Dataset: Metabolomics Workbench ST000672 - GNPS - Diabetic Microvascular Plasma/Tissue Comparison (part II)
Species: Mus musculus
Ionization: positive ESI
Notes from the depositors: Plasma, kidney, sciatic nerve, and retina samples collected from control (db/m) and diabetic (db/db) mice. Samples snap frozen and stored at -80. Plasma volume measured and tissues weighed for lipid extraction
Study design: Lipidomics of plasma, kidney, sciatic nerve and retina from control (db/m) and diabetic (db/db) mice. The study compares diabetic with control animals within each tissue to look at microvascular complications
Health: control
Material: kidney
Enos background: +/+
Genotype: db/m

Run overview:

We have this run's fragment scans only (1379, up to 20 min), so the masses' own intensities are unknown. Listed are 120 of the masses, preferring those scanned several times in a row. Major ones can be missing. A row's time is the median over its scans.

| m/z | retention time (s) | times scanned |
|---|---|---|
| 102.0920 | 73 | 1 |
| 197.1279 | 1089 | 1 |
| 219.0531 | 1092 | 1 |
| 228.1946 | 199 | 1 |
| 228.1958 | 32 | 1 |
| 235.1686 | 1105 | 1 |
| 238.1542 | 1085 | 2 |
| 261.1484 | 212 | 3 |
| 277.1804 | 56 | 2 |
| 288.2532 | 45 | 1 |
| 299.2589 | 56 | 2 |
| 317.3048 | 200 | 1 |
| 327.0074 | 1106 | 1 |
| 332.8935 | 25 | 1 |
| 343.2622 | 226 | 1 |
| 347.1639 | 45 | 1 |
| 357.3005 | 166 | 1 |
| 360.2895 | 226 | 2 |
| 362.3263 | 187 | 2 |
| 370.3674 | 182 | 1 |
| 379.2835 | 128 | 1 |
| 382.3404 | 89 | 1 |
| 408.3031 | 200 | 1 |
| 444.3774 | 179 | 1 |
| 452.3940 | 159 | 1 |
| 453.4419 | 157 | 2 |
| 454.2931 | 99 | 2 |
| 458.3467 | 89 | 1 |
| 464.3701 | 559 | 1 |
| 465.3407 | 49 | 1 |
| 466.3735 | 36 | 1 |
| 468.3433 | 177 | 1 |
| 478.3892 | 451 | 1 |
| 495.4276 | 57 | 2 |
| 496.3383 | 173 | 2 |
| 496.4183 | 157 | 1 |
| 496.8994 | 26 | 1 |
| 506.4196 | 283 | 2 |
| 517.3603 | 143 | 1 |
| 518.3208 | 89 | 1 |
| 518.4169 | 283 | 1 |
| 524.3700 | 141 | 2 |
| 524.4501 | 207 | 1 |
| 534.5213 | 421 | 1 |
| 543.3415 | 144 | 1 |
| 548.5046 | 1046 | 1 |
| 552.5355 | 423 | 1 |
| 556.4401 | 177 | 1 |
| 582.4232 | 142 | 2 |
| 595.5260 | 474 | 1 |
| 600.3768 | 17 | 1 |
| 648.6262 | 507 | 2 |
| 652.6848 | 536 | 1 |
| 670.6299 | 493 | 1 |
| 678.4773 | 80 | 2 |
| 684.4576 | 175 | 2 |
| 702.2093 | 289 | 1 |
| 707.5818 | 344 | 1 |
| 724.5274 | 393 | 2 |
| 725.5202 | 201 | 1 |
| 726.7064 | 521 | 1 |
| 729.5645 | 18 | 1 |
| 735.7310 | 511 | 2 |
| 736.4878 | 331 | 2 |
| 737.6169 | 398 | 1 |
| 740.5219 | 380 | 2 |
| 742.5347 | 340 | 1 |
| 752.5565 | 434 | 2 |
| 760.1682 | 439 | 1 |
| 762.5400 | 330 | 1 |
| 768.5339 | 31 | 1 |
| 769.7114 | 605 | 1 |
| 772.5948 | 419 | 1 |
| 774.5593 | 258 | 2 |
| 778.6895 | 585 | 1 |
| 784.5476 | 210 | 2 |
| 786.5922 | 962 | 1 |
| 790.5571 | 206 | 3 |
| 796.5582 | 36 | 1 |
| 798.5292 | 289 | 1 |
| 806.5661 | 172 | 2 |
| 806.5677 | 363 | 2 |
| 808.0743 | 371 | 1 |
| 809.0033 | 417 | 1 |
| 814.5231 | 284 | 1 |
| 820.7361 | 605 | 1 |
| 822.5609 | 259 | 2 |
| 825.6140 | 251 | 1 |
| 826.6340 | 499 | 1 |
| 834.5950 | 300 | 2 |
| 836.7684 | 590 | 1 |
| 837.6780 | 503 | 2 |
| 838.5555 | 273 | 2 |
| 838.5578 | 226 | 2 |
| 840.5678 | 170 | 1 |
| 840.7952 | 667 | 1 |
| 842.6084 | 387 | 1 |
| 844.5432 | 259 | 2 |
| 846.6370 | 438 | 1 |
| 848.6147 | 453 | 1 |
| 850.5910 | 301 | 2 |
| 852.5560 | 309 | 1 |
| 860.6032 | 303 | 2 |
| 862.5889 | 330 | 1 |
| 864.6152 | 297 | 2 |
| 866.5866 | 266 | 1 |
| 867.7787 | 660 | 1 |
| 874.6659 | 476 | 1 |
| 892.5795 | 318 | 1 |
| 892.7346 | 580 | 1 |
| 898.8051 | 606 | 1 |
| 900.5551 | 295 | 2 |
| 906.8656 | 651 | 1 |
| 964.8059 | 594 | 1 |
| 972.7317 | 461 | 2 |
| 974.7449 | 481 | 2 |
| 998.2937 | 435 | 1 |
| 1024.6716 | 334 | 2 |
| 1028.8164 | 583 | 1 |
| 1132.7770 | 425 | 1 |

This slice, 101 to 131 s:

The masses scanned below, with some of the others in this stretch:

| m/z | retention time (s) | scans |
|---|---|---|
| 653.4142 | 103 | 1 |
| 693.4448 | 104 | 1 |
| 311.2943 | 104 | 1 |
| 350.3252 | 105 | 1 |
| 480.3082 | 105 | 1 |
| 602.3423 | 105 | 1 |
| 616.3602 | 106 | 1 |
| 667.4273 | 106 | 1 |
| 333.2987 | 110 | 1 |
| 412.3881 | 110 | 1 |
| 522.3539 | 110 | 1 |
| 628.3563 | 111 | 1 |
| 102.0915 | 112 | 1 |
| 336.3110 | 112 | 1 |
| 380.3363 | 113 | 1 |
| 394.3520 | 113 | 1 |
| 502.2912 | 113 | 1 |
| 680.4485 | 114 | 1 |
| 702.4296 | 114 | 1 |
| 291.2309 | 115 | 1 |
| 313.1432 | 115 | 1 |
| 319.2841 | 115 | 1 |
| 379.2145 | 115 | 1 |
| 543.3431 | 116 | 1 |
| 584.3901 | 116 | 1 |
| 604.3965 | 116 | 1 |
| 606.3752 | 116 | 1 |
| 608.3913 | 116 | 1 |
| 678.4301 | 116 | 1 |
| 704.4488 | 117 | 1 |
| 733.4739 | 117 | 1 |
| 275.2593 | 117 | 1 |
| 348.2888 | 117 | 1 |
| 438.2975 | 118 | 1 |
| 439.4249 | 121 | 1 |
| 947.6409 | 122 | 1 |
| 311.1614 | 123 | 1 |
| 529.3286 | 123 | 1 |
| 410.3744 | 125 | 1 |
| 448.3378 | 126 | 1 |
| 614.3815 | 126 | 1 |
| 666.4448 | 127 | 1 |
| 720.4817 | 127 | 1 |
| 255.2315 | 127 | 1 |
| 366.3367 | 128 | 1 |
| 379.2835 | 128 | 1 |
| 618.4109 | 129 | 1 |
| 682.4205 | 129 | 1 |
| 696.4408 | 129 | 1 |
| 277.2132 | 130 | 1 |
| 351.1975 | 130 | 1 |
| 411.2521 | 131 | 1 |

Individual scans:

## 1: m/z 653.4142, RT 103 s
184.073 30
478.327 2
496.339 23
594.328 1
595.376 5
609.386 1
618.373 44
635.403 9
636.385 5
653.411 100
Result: Tentative composition C31H62N2O10P+.
Annotated peaks:
- 478.327: C24H49NO6P+
- 496.339: C24H51NO7P+
- 595.376: C28H56N2O9P+ (C3H6O lost)
- 618.373: C31H57NO9P+ (H2O + NH3 lost)
- 635.403: C31H60N2O9P+ (H2O lost)
- 636.385: C31H59NO10P+ (NH3 lost)
- 653.411: C31H62N2O10P+ (precursor)

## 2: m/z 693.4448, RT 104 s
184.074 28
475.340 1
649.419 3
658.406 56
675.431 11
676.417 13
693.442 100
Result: Mass differences fit NH3 to 676.417. Candidate ion formulas, none certain: C34H66N2O10P+ 0.41; C36H61N4O9+ 0.19; C39H62N2NaO7+ 0.17.

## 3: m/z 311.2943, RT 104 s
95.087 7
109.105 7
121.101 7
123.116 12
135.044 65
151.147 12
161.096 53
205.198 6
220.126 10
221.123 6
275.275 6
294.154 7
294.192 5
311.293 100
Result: The ion is C20H39O2+. A better scan would help confirm this.

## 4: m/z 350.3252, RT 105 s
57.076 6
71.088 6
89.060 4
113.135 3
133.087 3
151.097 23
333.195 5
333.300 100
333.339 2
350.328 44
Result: [M+NH4]+ of C19H40O4; a weak lead is 2-[2-(2-tridecoxyethoxy)ethoxy]ethanol, CCCCCCCCCCCCCOCCOCCOCCO or something close to it.
Structure candidates for C19H40O4 [M+NH4]+, most likely first:
- 2-[2-(2-tridecoxyethoxy)ethoxy]ethanol, CCCCCCCCCCCCCOCCOCCOCCO, p=0.35
- 2-[2-[2-(11-methyldodecoxy)ethoxy]ethoxy]ethanol, CC(C)CCCCCCCCCCOCCOCCOCCO, p=0.05
- other, p=0.60
Annotated peaks:
- 151.097: C6H15O4+
- 333.300: C19H41O4+ (NH3 lost)
- 350.328: C19H44NO4+ (precursor)

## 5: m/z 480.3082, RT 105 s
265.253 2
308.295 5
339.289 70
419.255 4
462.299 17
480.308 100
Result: LPE 18:1, C23H46NO7P, [M+H]+; lysophosphatidylethanolamine by its class-specific fragments.
Annotated peaks:
- 308.295: C20H38NO+
- 339.289: C21H39O3+
- 419.255: C21H40O6P+ (C2H7NO lost)
- 462.299: C23H45NO6P+ (H2O lost)
- 480.308: C23H47NO7P+ (precursor)

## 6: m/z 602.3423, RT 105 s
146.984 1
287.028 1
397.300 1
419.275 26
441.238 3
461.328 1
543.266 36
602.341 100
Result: Tentatively the lipid PC 20:1;O (C28H54NO9P, [M+Na]+).
Annotated peaks:
- 441.238: C21H39NaO6P+
- 543.266: C25H45NaO9P+ (C3H9N lost)
- 602.341: C28H54NNaO9P+ (precursor)

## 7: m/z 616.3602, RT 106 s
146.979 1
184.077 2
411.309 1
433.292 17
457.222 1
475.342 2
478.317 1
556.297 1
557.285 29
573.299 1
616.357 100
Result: The ion is C29H56NNaO9P+. Class: Glycerophospholipids.
Annotated peaks:
- 475.342: C27H48NaO5+
- 557.285: C26H47NaO9P+ (C3H9N lost)
- 616.357: C29H56NNaO9P+ (precursor)

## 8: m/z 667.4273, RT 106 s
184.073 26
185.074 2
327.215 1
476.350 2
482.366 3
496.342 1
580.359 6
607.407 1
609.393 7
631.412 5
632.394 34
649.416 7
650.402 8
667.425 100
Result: Mass differences fit NH3 to 650.402, H2O to 649.416, H2O + NH3 to 632.394, 2 H2O to 631.412. Candidate ion formulas, none certain: C37H60N2NaO7+ 0.27.

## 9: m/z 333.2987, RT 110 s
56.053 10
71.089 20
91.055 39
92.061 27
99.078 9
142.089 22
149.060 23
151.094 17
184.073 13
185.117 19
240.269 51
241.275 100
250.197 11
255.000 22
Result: Fragments with one fitting formula: 91.055 C7H7+.

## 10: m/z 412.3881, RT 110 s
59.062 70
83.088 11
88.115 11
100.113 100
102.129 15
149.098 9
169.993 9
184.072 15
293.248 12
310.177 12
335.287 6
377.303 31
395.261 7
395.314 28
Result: Fragments with one fitting formula: 102.129 C6H16N+, 100.113 C6H14N+.

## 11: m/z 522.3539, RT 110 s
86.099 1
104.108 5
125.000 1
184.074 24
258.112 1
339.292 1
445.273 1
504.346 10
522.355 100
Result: Fragments are those of a lysophosphatidylcholine. Mass fits LPC 18:1, C26H52NO7P, as [M+H]+.
Annotated peaks:
- 104.108: C5H14NO+
- 125.000: C2H6O4P+
- 504.346: C26H51NO6P+ (H2O lost)
- 522.355: C26H53NO7P+ (precursor)

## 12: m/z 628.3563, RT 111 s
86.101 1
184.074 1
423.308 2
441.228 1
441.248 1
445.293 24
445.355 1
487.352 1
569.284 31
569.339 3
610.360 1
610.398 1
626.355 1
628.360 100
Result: Tentatively the lipid PC 22:2;O (C30H56NO9P, [M+Na]+).
Annotated peaks:
- 441.228: C19H38O9P+
- 569.284: C27H47NaO9P+ (C3H9N lost)

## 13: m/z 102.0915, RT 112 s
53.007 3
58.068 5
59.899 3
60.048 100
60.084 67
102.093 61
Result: Tentative composition C5H12NO+.

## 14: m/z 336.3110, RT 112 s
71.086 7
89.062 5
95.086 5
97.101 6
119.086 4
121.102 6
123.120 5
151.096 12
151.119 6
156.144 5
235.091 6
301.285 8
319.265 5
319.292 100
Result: The ion is C18H42NO4+. A better scan would help confirm this.

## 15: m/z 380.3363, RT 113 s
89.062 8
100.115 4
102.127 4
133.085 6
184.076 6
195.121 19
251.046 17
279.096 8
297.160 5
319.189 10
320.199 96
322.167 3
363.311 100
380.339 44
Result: [M+NH4]+ of C20H42O5; probably 3,6,9,12-Tetraoxatetracosan-1-ol, CCCCCCCCCCCCOCCOCCOCCOCCO or a near isomer. A better scan would help confirm this.
Annotated peaks:
- 195.121: C8H19O5+
- 363.311: C20H43O5+ (NH3 lost)
- 380.339: C20H46NO5+ (precursor)

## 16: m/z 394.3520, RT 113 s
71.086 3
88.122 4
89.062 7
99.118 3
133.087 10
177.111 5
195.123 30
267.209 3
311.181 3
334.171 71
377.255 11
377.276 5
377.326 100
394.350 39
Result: Tentative composition C21H48NO5+. A better scan would help confirm this.
Structure candidates for C21H44O5 [M+NH4]+, most likely first:
- 2-[2-[2-(2-tridecoxyethoxy)ethoxy]ethoxy]ethanol, CCCCCCCCCCCCCOCCOCCOCCOCCO, p=0.16
- other, p=0.84
Annotated peaks:
- 195.123: C8H19O5+
- 377.326: C21H45O5+ (NH3 lost)
- 394.350: C21H48NO5+ (precursor)

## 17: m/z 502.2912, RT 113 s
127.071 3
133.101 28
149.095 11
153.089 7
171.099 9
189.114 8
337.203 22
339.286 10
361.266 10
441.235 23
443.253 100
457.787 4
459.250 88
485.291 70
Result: Tentative composition C23H46NNaO7P+. Class: Glycerophospholipids.
Annotated peaks:
- 133.101: C10H13+
- 149.095: C8H14NaO+
- 153.089: C7H14NaO2+
- 171.099: C7H16NaO3+
- 189.114: C9H17O4+
- 339.286: C19H40NaO3+
- 459.250: C21H41NaO7P+ (C2H5N lost)

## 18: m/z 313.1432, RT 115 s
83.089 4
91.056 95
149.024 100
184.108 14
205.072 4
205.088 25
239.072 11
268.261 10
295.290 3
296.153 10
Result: Tentative composition C19H21O4+. A better scan would help confirm this.

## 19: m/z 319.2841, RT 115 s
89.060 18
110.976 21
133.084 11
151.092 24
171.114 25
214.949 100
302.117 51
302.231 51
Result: Tentative composition C18H39O4+. The call may need more than this one scan.

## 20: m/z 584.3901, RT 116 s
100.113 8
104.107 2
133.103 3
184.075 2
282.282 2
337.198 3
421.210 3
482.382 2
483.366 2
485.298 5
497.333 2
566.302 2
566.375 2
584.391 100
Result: Fragments with one fitting formula: 104.107 C5H14NO+, 100.113 C6H14N+.

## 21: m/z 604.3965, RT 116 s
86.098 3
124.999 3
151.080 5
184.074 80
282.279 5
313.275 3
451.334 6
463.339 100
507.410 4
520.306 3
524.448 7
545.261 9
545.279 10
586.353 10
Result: Tentative composition C31H59NO8P+.
Annotated peaks:
- 282.279: C18H36NO+
- 451.334: C27H48O3P+
- 463.339: C28H47O5+

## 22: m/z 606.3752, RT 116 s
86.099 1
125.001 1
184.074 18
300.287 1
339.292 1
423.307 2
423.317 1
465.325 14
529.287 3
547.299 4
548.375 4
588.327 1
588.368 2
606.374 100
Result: Comes out with scan 12, and together they fit one molecule, C30H56NO9P, as [M+Na]+ there and [M+H]+ here. Without that clue: Mass differences fit H2O to 588.368. Candidate ion formulas, none certain: C28H58NNaO9P+ 0.20.

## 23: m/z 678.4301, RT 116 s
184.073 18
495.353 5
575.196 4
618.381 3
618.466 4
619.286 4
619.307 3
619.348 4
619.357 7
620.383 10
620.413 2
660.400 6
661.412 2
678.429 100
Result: Mass differences fit C3H9N to 619.357. Candidate ion formulas, none certain: C36H60N3O9+ 0.13.

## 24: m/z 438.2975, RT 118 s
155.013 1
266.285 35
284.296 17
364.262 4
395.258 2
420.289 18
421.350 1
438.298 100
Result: LPE O-16:1, C21H44NO6P, [M+H]+ (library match). Class: ether lysophosphatidylethanolamine.
Annotated peaks:
- 266.285: C18H36N+
- 284.296: C18H38NO+
- 364.262: C18H39NO4P+ (C3H6O2 lost)
- 420.289: C21H43NO5P+ (H2O lost)
- 438.298: C21H45NO6P+ (precursor)

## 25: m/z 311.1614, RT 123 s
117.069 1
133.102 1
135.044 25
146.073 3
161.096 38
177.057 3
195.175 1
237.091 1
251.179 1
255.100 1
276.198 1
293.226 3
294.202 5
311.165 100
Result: C20H22O3, [M+H]+: Avobenzone or an isomer (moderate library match). COc1ccc(C(=O)CC(=O)c2ccc(C(C)(C)C)cc2)cc1. Class: Phenylpropanoids and polyketides > Linear 1,3-diarylpropanoids.
Annotated peaks:
- 135.044: C8H7O2+
- 161.096: C11H13O+
- 311.165: C20H23O3+ (precursor)

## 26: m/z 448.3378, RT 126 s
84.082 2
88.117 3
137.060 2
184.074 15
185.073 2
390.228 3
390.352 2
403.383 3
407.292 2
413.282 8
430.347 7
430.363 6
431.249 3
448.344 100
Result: Fragments with one fitting formula: 84.082 C5H10N+.

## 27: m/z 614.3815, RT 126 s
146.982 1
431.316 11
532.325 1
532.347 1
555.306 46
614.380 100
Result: C30H58NNaO8P+; most likely C30H58NO8P as [M+Na]+. No structure assigned. Class: Glycerophospholipids.
Annotated peaks:
- 555.306: C27H49NaO8P+ (C3H9N lost)
- 614.380: C30H58NNaO8P+ (precursor)

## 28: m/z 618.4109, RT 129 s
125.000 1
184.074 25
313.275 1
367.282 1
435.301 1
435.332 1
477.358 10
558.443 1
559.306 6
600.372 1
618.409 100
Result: Lipid: PC 24:2 (C32H60NO8P, [M+H]+). Sum composition; the individual chains are not resolved.
Annotated peaks:
- 477.358: C29H49O5+
- 618.409: C32H61NO8P+ (precursor)

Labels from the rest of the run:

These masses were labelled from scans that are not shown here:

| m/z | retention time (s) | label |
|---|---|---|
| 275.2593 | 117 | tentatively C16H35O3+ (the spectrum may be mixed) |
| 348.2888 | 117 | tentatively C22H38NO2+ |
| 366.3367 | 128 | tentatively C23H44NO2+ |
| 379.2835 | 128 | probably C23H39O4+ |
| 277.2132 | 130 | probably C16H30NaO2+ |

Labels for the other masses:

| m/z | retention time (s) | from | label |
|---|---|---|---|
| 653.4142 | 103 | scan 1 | tentatively C31H62N2O10P+ |
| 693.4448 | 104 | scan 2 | unknown |
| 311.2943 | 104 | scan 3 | probably C20H39O2+ |
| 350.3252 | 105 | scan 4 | tentatively 2-[2-(2-tridecoxyethoxy)ethoxy]ethanol or an isomer, C19H40O4 [M+NH4]+, usually a lab contaminant |
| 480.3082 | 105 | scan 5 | LPE 18:1, C23H46NO7P [M+H]+ |
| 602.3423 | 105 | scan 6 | tentatively PC 20:1;O, C28H54NO9P [M+Na]+ |
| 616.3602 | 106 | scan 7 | C29H56NNaO9P+ |
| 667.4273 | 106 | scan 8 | unknown |
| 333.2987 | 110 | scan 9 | unknown |
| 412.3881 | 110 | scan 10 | unknown |
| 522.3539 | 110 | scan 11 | LPC 18:1, C26H52NO7P [M+H]+ |
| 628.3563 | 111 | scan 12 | tentatively PC 22:2;O, C30H56NO9P [M+Na]+ |
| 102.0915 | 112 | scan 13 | tentatively C5H12NO+ |
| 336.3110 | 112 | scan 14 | probably C18H42NO4+ |
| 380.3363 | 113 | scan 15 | likely 3,6,9,12-Tetraoxatetracosan-1-ol or an isomer, C20H42O5 [M+NH4]+, usually a lab contaminant |
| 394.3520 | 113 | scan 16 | tentatively C21H48NO5+ |
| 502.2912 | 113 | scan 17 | tentatively C23H46NNaO7P+ |
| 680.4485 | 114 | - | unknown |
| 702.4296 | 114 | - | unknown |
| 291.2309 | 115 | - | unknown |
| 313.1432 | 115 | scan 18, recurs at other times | tentatively C19H21O4+ (perhaps background, or a peak's tail) |
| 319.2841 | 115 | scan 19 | tentatively C18H39O4+ |
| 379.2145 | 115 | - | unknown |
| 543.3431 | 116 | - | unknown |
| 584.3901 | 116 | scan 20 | unknown |
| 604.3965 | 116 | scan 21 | tentatively C31H59NO8P+ |
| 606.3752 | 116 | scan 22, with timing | probably [M+H]+ of the molecule that gives 628.3563 (tentatively PC 22:2;O) |
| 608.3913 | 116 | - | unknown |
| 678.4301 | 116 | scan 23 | unknown |
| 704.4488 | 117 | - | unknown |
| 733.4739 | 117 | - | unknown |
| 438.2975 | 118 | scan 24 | putatively LPE O-16:1, C21H44NO6P [M+H]+ |
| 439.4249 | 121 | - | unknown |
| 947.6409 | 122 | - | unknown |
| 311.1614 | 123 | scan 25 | tentatively Avobenzone or an isomer, C20H22O3 [M+H]+ |
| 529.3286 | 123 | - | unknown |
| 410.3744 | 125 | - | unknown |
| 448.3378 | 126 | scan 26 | unknown |
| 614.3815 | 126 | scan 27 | probably C30H58NO8P [M+Na]+ |
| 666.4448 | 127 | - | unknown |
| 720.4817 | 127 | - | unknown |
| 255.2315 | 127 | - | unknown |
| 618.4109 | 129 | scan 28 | PC 24:2, C32H60NO8P [M+H]+ |
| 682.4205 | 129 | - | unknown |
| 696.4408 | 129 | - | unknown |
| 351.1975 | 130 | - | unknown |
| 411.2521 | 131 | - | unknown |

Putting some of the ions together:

- At 111 s, 2 masses probably come from one molecule, tentatively PC 22:2;O (C30H56NO9P): 628.3563 [M+Na]+ and 606.3752 [M+H]+.